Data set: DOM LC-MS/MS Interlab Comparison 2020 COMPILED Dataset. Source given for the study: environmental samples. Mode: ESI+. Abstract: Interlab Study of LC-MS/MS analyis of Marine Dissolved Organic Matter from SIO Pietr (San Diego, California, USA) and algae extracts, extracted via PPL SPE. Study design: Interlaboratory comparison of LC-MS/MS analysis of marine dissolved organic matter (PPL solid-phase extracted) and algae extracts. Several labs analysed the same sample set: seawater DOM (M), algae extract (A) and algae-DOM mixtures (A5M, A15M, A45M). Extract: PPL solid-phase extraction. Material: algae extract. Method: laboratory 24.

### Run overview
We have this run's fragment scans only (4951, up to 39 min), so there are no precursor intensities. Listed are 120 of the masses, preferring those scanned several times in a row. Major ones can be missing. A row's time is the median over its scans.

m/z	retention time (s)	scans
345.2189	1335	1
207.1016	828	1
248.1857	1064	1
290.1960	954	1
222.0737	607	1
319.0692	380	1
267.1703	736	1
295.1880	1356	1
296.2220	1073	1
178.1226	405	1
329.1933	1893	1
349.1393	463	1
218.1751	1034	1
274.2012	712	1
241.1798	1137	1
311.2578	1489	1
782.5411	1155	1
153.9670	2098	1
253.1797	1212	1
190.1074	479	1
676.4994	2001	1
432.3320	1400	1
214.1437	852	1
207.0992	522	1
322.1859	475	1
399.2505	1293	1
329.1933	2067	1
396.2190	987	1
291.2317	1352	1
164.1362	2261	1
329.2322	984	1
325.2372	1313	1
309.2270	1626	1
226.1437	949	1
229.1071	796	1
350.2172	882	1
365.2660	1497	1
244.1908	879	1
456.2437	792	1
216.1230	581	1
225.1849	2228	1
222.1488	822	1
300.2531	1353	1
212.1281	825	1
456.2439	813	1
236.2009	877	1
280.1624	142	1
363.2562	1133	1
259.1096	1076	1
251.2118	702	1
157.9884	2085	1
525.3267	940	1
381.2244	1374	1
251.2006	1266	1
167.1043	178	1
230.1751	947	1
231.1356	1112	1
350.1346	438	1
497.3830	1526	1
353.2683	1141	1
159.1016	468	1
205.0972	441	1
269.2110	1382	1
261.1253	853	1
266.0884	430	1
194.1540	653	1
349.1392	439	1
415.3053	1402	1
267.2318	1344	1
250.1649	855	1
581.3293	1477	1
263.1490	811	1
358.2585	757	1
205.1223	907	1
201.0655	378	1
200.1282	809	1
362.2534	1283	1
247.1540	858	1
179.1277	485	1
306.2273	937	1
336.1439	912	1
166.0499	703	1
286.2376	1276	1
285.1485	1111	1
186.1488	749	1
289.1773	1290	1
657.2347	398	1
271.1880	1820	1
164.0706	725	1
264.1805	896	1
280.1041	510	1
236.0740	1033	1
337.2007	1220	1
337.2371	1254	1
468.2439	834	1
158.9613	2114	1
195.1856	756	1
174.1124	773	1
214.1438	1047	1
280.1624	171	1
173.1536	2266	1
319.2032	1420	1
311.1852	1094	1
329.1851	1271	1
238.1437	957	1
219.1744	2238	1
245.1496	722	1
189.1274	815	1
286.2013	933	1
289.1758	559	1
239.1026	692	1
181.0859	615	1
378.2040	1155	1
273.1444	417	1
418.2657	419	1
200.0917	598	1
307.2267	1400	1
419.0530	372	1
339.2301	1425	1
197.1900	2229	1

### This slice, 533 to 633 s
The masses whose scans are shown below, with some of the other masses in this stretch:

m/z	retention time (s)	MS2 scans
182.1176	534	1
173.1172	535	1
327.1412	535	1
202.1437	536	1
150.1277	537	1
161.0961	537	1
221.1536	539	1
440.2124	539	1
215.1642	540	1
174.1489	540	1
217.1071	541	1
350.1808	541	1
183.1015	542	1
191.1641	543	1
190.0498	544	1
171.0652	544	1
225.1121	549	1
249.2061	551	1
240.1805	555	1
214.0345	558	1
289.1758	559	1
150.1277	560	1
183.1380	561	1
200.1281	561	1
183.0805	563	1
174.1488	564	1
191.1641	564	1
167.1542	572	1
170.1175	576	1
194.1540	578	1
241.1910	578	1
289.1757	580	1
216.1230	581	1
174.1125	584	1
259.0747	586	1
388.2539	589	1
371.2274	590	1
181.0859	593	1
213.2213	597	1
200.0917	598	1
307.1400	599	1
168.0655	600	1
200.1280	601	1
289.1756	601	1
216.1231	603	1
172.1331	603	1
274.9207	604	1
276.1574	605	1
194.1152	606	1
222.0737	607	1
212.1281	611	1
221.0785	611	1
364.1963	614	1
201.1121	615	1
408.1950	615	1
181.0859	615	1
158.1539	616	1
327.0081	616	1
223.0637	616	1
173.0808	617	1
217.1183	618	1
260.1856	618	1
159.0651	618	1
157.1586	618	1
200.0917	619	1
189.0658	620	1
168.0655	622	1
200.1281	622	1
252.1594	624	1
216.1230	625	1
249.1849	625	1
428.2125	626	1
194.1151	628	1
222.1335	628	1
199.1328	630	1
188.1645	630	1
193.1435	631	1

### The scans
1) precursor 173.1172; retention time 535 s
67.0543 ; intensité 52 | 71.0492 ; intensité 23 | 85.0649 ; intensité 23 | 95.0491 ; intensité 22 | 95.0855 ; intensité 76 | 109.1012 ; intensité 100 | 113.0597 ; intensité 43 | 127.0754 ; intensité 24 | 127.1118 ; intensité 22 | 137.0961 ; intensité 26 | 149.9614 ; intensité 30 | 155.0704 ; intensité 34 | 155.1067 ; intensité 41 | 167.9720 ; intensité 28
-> C9H17O3+; most likely C9H16O3 as [M+H]+. No structure assigned.
Peak formulas, by exact mass: m/z 67.0543 C5H7+; m/z 71.0492 C4H7O+; m/z 85.0649 C5H9O+; m/z 95.0491 C6H7O+; m/z 95.0855 C7H11+; m/z 109.1012 C8H13+; m/z 113.0597 C6H9O2+; m/z 127.0754 C7H11O2+; m/z 127.1118 C8H15O+; m/z 137.0961 C9H13O+; m/z 155.1067 C9H15O2+

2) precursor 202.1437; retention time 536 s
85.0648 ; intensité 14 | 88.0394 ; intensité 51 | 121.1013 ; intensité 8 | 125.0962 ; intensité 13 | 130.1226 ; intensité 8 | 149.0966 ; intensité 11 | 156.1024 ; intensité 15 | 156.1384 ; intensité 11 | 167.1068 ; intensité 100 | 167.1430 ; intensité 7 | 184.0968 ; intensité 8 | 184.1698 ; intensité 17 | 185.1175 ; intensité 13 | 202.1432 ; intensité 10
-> The ion is C10H20NO3+.
Peak formulas, by exact mass: m/z 85.0648 C5H9O+; m/z 125.0962 C8H13O+; m/z 149.0966 C10H13O+; m/z 156.1024 C8H14NO2+; m/z 156.1384 C9H18NO+; m/z 167.1068 C10H15O2+; m/z 185.1175 C10H17O3+; m/z 202.1432 precursor

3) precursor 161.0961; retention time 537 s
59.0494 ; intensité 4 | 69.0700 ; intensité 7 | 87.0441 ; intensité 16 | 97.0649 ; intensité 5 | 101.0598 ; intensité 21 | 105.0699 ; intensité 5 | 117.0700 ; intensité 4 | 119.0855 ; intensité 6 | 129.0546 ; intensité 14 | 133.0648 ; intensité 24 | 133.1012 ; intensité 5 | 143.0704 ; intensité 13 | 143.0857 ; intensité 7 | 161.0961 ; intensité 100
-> The ion is C11H13O+.
Peak formulas, by exact mass: m/z 59.0494 C3H7O+; m/z 69.0700 C5H9+; m/z 97.0649 C6H9O+; m/z 105.0699 C8H9+; m/z 117.0700 C9H9+; m/z 119.0855 C9H11+; m/z 133.0648 C9H9O+; m/z 133.1012 C10H13+; m/z 143.0857 C11H11+; m/z 161.0961 precursor

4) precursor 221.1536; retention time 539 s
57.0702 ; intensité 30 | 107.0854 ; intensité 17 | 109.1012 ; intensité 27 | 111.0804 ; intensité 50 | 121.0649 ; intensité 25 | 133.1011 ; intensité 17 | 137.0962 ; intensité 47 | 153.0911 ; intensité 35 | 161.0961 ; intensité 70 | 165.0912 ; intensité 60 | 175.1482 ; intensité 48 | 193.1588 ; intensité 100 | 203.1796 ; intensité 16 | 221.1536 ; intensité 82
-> The ion is C14H21O2+.
Peak formulas, by exact mass: m/z 57.0702 C4H9+; m/z 107.0854 C8H11+; m/z 109.1012 C8H13+; m/z 111.0804 C7H11O+; m/z 121.0649 C8H9O+; m/z 133.1011 C10H13+; m/z 137.0962 C9H13O+; m/z 153.0911 C9H13O2+; m/z 161.0961 C11H13O+; m/z 165.0912 C10H13O2+; m/z 175.1482 C13H19+; m/z 193.1588 C13H21O+; m/z 221.1536 precursor

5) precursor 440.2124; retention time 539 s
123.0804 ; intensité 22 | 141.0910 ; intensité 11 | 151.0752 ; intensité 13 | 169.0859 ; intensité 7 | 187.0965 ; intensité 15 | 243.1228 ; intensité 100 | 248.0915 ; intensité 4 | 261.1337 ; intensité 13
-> C18H34NO11+; most likely C18H30O11 as [M+NH4]+. No structure assigned.
Peak formulas, by exact mass: m/z 123.0804 C8H11O+; m/z 141.0910 C8H13O2+; m/z 151.0752 C9H11O2+; m/z 169.0859 C9H13O3+; m/z 187.0965 C9H15O4+; m/z 243.1228 C12H19O5+; m/z 261.1337 C12H21O6+

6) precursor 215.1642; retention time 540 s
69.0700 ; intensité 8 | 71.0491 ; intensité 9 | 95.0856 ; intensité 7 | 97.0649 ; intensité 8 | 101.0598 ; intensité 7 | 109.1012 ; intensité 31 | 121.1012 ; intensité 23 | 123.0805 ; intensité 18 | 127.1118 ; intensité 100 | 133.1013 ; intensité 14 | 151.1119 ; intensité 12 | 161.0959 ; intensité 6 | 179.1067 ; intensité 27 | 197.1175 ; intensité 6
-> C12H23O3+; most likely C12H22O3 as [M+H]+. No structure assigned.
Peak formulas, by exact mass: m/z 69.0700 C5H9+; m/z 71.0491 C4H7O+; m/z 95.0856 C7H11+; m/z 97.0649 C6H9O+; m/z 101.0598 C5H9O2+; m/z 109.1012 C8H13+; m/z 127.1118 C8H15O+; m/z 133.1013 C10H13+; m/z 151.1119 C10H15O+

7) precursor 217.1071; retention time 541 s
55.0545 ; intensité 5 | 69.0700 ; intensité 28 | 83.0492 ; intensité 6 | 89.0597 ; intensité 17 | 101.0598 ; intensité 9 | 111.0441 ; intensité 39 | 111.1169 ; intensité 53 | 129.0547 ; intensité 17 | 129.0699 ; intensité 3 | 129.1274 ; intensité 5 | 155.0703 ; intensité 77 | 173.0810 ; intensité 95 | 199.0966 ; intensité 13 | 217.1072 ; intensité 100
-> Best ion formula, uncertain: C10H17O5+.
Peak formulas, by exact mass: m/z 55.0545 C4H7+; m/z 69.0700 C5H9+; m/z 83.0492 C5H7O+; m/z 89.0597 C4H9O2+; m/z 101.0598 C5H9O2+; m/z 111.0441 C6H7O2+; m/z 111.1169 C8H15+; m/z 129.0547 C6H9O3+; m/z 129.1274 C8H17O+; m/z 155.0703 C8H11O3+; m/z 173.0810 C8H13O4+; m/z 199.0966 C10H15O4+; m/z 217.1072 precursor

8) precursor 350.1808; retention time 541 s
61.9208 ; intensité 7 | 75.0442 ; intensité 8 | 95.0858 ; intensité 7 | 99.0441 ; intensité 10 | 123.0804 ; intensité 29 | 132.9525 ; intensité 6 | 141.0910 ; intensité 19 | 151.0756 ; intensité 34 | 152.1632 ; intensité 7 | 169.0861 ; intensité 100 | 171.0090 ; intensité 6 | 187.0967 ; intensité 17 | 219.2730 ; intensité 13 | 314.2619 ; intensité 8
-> C15H28NO8+; most likely C15H24O8 as [M+NH4]+. No structure assigned.
Peak formulas, by exact mass: m/z 75.0442 C3H7O2+; m/z 95.0858 C7H11+; m/z 99.0441 C5H7O2+; m/z 123.0804 C8H11O+; m/z 141.0910 C8H13O2+; m/z 151.0756 C9H11O2+; m/z 169.0861 C9H13O3+; m/z 187.0967 C9H15O4+

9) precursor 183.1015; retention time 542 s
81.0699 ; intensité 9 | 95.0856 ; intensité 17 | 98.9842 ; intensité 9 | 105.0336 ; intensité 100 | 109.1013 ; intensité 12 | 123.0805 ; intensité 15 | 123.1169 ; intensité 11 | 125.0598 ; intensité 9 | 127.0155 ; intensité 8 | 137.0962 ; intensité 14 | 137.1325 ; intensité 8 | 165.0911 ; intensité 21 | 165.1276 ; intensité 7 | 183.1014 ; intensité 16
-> The ion is C10H15O3+.
Peak formulas, by exact mass: m/z 81.0699 C6H9+; m/z 95.0856 C7H11+; m/z 105.0336 C7H5O+; m/z 109.1013 C8H13+; m/z 123.0805 C8H11O+; m/z 125.0598 C7H9O2+; m/z 137.0962 C9H13O+; m/z 165.0911 C10H13O2+; m/z 183.1014 precursor

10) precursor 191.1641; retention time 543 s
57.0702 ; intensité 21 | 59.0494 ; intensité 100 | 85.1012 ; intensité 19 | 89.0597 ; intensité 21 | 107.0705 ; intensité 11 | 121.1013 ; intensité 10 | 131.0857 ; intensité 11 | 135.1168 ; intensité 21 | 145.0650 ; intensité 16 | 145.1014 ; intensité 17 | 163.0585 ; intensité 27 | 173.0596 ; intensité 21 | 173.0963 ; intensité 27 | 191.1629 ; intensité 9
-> C10H23O3+; most likely C10H22O3 as [M+H]+. No structure assigned.
Peak formulas, by exact mass: m/z 57.0702 C4H9+; m/z 59.0494 C3H7O+; m/z 85.1012 C6H13+; m/z 89.0597 C4H9O2+; m/z 107.0705 C4H11O3+; m/z 191.1629 precursor

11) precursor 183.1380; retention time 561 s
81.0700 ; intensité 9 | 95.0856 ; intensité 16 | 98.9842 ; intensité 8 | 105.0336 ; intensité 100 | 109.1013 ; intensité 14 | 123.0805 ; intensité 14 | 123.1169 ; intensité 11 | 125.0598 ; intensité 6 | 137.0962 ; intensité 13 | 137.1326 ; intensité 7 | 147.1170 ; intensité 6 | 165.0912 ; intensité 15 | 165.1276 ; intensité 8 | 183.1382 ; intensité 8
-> C11H19O2+; most likely C11H18O2 as [M+H]+. No structure assigned.

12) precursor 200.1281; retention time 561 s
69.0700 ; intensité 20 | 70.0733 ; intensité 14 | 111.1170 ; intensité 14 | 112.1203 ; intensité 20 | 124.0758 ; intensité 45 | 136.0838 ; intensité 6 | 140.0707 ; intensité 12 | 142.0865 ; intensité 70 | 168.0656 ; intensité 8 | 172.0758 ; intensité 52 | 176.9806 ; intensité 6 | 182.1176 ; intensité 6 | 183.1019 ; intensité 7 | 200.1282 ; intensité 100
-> The ion is C10H18NO3+.
Peak formulas, by exact mass: m/z 69.0700 C5H9+; m/z 111.1170 C8H15+; m/z 124.0758 C7H10NO+; m/z 140.0707 C7H10NO2+; m/z 142.0865 C7H12NO2+; m/z 182.1176 C10H16NO2+; m/z 183.1019 C10H15O3+; m/z 200.1282 precursor

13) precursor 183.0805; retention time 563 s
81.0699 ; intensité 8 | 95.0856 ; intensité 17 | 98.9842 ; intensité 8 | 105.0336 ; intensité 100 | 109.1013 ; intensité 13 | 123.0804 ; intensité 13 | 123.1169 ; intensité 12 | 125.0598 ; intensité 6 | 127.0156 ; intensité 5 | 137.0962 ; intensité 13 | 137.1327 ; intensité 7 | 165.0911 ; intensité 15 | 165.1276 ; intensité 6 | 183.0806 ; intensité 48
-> [M+H]+ of C13H10O; a weak lead is Benzophenone, O=C(c1ccccc1)c1ccccc1 or something close to it.
Ranked candidates for C13H10O [M+H]+: 0.36 Benzophenone, O=C(c1ccccc1)c1ccccc1; 0.64 other
Peak formulas, by exact mass: m/z 105.0336 C7H5O+; m/z 183.0806 precursor

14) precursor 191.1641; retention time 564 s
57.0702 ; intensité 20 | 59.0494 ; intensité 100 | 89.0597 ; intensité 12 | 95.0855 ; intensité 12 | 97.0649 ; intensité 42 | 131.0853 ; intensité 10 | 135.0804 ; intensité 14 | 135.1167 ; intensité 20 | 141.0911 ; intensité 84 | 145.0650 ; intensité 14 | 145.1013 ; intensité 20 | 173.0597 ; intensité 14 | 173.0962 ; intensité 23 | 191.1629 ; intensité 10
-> C10H23O3+; most likely C10H22O3 as [M+H]+. No structure assigned.

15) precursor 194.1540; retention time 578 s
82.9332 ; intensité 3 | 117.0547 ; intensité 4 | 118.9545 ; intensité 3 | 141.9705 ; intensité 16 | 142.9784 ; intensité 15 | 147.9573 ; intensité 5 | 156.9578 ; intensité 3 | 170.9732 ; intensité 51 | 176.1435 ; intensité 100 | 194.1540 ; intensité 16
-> C12H20NO+; most likely C12H19NO as [M+H]+. No structure assigned.
Peak formulas, by exact mass: m/z 176.1435 C12H18N+; m/z 194.1540 precursor

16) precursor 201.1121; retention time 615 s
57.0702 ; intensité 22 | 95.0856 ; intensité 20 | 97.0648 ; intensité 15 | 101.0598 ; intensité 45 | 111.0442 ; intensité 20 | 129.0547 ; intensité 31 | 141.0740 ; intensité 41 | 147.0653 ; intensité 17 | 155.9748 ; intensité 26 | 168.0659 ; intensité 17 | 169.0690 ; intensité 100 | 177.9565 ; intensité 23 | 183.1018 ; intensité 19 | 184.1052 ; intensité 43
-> Best ion formula, uncertain: C10H17O4+.
Peak formulas, by exact mass: m/z 57.0702 C4H9+; m/z 95.0856 C7H11+; m/z 97.0648 C6H9O+; m/z 101.0598 C5H9O2+; m/z 111.0442 C6H7O2+; m/z 129.0547 C6H9O3+; m/z 147.0653 C6H11O4+; m/z 183.1018 C10H15O3+

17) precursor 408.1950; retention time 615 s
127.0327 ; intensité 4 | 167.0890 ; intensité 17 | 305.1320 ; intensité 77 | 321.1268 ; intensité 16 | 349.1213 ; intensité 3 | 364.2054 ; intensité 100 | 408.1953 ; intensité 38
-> Best ion formula, uncertain: C20H30N3O4S+.
Peak formulas, by exact mass: m/z 127.0327 C5H7N2S+; m/z 167.0890 C10H15S+; m/z 305.1320 C16H21N2O2S+; m/z 321.1268 C16H21N2O3S+; m/z 364.2054 C19H30N3O2S+; m/z 408.1953 precursor

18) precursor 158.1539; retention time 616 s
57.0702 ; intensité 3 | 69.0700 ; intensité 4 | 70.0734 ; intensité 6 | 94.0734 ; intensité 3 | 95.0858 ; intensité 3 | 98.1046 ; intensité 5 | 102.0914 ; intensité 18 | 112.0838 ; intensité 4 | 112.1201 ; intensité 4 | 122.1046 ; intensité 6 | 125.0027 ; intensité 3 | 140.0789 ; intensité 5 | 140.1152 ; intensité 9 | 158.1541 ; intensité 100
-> C9H20NO+; most likely C9H19NO as [M+H]+. No structure assigned.

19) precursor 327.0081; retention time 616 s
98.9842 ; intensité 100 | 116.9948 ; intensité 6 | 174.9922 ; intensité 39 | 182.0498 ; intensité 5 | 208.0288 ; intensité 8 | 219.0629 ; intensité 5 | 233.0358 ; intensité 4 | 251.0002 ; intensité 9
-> Best ion formula, uncertain: C9H19Cl3O4P+.

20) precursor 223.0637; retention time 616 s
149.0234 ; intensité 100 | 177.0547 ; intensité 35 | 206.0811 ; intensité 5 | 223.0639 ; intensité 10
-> Likely calcium adduct ion: CaC10H15O3+.

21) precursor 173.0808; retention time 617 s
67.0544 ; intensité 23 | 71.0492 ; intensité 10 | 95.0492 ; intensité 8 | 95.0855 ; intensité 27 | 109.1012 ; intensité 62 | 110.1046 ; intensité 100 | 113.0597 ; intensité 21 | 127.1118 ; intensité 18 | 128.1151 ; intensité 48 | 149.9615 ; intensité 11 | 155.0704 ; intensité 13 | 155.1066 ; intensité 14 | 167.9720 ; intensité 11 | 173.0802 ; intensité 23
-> C8H13O4+; most likely C8H12O4 as [M+H]+. No structure assigned. Some main peaks are unassigned, so the spectrum may be mixed.

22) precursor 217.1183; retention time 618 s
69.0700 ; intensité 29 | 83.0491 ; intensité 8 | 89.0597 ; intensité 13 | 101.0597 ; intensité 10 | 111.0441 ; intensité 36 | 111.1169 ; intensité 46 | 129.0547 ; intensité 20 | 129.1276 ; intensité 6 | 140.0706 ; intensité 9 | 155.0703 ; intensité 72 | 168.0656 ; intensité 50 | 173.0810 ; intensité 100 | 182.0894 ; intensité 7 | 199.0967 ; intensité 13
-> C9H17N2O4+; most likely C9H13NO4 as [M+NH4]+. No structure assigned.
Peak formulas, by exact mass: m/z 69.0700 C5H9+; m/z 83.0491 C5H7O+; m/z 89.0597 C4H9O2+; m/z 101.0597 C5H9O2+; m/z 111.0441 C6H7O2+; m/z 111.1169 C8H15+; m/z 129.0547 C6H9O3+; m/z 129.1276 C8H17O+; m/z 140.0706 C7H10NO2+; m/z 155.0703 C8H11O3+; m/z 168.0656 C8H10NO3+; m/z 173.0810 C8H13O4+

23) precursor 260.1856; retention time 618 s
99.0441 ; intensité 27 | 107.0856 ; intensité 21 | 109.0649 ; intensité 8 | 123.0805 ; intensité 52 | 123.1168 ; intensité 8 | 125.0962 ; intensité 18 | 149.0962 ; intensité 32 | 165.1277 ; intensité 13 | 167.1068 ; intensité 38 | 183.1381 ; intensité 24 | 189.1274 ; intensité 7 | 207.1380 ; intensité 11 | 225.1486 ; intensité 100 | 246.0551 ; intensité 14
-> C13H26NO4+; most likely C13H22O4 as [M+NH4]+. No structure assigned.
Peak formulas, by exact mass: m/z 99.0441 C5H7O2+; m/z 107.0856 C8H11+; m/z 109.0649 C7H9O+; m/z 123.0805 C8H11O+; m/z 123.1168 C9H15+; m/z 125.0962 C8H13O+; m/z 149.0962 C10H13O+; m/z 165.1277 C11H17O+; m/z 167.1068 C10H15O2+; m/z 183.1381 C11H19O2+; m/z 189.1274 C13H17O+; m/z 207.1380 C13H19O2+; m/z 225.1486 C13H21O3+

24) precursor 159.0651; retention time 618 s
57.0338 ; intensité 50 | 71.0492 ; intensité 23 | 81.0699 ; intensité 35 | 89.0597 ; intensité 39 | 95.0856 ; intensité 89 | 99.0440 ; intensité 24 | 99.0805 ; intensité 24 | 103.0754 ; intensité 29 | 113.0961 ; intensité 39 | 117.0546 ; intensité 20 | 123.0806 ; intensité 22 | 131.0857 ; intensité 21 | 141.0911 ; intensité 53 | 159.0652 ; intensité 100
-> The ion is C7H11O4+. Possibly formed in the source.
Peak formulas, by exact mass: m/z 57.0338 C3H5O+; m/z 71.0492 C4H7O+; m/z 81.0699 C6H9+; m/z 89.0597 C4H9O2+; m/z 99.0440 C5H7O2+; m/z 103.0754 C5H11O2+; m/z 117.0546 C5H9O3+; m/z 159.0652 precursor

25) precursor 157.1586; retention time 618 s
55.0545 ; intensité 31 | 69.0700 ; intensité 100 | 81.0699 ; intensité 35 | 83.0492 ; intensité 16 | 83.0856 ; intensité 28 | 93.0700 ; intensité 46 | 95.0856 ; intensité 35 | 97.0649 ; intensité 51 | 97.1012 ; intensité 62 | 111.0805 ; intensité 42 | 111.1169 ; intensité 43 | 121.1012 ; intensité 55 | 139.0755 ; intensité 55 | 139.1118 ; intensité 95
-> C10H21O+; most likely C10H20O as [M+H]+. No structure assigned.

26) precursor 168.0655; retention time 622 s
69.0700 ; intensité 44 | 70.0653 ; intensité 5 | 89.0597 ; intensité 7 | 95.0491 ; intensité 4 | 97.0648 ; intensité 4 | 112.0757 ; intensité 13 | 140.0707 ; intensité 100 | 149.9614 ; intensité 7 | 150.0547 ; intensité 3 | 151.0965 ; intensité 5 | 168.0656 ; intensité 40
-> The ion is C8H10NO3+.
Peak formulas, by exact mass: m/z 69.0700 C5H9+; m/z 70.0653 C4H8N+; m/z 97.0648 C6H9O+; m/z 112.0757 C6H10NO+; m/z 140.0707 C7H10NO2+; m/z 168.0656 precursor

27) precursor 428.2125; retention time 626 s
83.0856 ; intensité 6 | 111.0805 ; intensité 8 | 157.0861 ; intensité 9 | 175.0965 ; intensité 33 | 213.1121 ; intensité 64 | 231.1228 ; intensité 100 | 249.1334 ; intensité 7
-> C17H34NO11+; most likely C17H30O11 as [M+NH4]+. No structure assigned.
Peak formulas, by exact mass: m/z 83.0856 C6H11+; m/z 111.0805 C7H11O+; m/z 157.0861 C8H13O3+; m/z 175.0965 C8H15O4+; m/z 213.1121 C11H17O4+; m/z 231.1228 C11H19O5+; m/z 249.1334 C11H21O6+

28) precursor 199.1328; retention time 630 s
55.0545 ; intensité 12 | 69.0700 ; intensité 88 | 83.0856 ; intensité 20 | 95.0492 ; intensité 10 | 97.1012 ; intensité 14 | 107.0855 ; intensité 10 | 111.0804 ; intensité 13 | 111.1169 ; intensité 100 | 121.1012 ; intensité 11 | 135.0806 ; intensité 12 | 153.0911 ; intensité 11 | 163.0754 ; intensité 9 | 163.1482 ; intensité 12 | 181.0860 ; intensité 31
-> The ion is C11H19O3+.
Peak formulas, by exact mass: m/z 55.0545 C4H7+; m/z 69.0700 C5H9+; m/z 83.0856 C6H11+; m/z 95.0492 C6H7O+; m/z 97.1012 C7H13+; m/z 107.0855 C8H11+; m/z 111.0804 C7H11O+; m/z 111.1169 C8H15+; m/z 135.0806 C9H11O+; m/z 153.0911 C9H13O2+

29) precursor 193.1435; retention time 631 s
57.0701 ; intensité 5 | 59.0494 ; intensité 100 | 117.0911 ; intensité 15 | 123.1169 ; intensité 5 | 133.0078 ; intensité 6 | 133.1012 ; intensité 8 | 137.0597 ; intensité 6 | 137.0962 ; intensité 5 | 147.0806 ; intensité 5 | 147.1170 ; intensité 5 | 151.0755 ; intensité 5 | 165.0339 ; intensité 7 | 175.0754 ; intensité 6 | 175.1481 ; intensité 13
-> C9H21O4+; most likely C9H20O4 as [M+H]+. No structure assigned. Likely class: Organooxygen compounds.
Ranked candidates for C9H20O4 [M+H]+: 0.17 2-[2-(2-hydroxypropoxy)propoxy]propan-1-ol, CC(O)COC(C)COC(C)CO; 0.07 3-[3-(3-hydroxypropoxy)propoxy]propan-1-ol, OCCCOCCCOCCCO; 0.76 other
Peak formulas, by exact mass: m/z 57.0701 C4H9+; m/z 59.0494 C3H7O+; m/z 117.0911 C6H13O2+

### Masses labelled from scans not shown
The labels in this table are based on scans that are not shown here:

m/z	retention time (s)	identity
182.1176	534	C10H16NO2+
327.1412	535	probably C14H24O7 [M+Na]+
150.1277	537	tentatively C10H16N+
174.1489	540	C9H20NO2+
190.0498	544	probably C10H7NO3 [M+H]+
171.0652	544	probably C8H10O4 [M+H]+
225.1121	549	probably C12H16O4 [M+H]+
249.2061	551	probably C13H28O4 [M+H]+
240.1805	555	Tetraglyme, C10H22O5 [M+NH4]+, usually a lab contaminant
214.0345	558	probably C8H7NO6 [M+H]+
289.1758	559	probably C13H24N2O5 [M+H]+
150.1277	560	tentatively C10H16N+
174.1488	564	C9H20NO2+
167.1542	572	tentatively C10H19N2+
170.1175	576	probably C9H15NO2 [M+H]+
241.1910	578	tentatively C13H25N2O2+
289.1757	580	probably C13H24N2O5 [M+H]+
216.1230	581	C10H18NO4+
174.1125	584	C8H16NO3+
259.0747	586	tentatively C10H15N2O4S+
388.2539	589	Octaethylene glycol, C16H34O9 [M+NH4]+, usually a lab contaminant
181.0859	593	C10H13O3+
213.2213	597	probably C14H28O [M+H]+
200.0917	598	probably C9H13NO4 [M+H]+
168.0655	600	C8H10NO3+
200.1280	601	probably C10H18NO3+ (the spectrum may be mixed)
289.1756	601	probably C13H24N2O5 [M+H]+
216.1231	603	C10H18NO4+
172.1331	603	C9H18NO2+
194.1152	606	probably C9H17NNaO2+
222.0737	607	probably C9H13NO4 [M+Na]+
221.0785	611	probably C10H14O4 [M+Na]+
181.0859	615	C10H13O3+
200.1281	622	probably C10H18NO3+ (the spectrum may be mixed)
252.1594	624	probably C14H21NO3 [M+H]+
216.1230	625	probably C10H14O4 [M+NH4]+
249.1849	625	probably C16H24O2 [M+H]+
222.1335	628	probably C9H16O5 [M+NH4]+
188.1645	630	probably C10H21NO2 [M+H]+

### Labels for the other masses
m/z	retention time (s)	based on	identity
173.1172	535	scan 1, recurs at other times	probably C9H16O3 [M+H]+ (perhaps background, or a peak's tail)
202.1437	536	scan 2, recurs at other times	C10H20NO3+ (perhaps background, or a peak's tail)
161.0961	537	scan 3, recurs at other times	C11H13O+ (perhaps background, or a peak's tail)
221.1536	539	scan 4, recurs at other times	C14H21O2+ (perhaps background, or a peak's tail)
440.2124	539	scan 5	probably C18H30O11 [M+NH4]+
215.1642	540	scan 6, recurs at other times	probably C12H22O3 [M+H]+ (perhaps background, or a peak's tail)
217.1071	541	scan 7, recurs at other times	tentatively C10H17O5+ (perhaps background, or a peak's tail)
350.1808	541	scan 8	probably C15H24O8 [M+NH4]+
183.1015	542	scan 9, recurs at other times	C10H15O3+ (perhaps background, or a peak's tail)
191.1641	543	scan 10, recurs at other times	probably C10H22O3 [M+H]+ (perhaps background, or a peak's tail)
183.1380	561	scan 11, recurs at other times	probably C11H18O2 [M+H]+ (perhaps background, or a peak's tail)
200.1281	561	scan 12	C10H18NO3+
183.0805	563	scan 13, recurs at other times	tentatively Benzophenone or an isomer, C13H10O [M+H]+, usually a lab contaminant (perhaps background, or a peak's tail)
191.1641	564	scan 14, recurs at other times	probably C10H22O3 [M+H]+ (perhaps background, or a peak's tail)
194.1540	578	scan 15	probably C12H19NO [M+H]+
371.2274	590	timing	probably [M+H]+ of the molecule that gives 388.2539 (Octaethylene glycol), usually a lab contaminant
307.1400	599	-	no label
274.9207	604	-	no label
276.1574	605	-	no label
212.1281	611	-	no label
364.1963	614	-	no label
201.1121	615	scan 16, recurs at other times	tentatively C10H17O4+ (perhaps background, or a peak's tail)
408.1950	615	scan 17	tentatively C20H30N3O4S+
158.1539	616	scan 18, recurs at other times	probably C9H19NO [M+H]+ (perhaps background, or a peak's tail)
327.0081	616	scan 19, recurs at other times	tentatively C9H19Cl3O4P+ (perhaps background, or a peak's tail)
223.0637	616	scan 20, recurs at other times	probably a calcium adduct ion (perhaps background, or a peak's tail)
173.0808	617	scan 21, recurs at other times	probably C8H12O4 [M+H]+ (the spectrum may be mixed) (perhaps background, or a peak's tail)
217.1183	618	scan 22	probably C9H13NO4 [M+NH4]+
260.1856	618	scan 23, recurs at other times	probably C13H22O4 [M+NH4]+ (perhaps background, or a peak's tail)
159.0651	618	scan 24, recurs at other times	C7H11O4+ (perhaps background, or a peak's tail)
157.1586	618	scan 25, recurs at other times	probably C10H20O [M+H]+ (perhaps background, or a peak's tail)
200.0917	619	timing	probably [M+H]+ of the molecule that gives 217.1183 (C9H13NO4)
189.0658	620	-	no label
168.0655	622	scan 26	C8H10NO3+
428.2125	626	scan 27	probably C17H30O11 [M+NH4]+
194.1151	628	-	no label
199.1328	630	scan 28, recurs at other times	C11H19O3+ (perhaps background, or a peak's tail)
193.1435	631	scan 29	probably C9H20O4 [M+H]+

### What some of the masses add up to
- At 589 s, 2 masses probably come from one molecule, Octaethylene glycol (C16H34O9), usually a lab contaminant: 388.2539 [M+NH4]+ and 371.2274 [M+H]+.
- At 618 s, 2 masses probably come from one molecule, C9H13NO4: 217.1183 [M+NH4]+ and 200.0917 [M+H]+.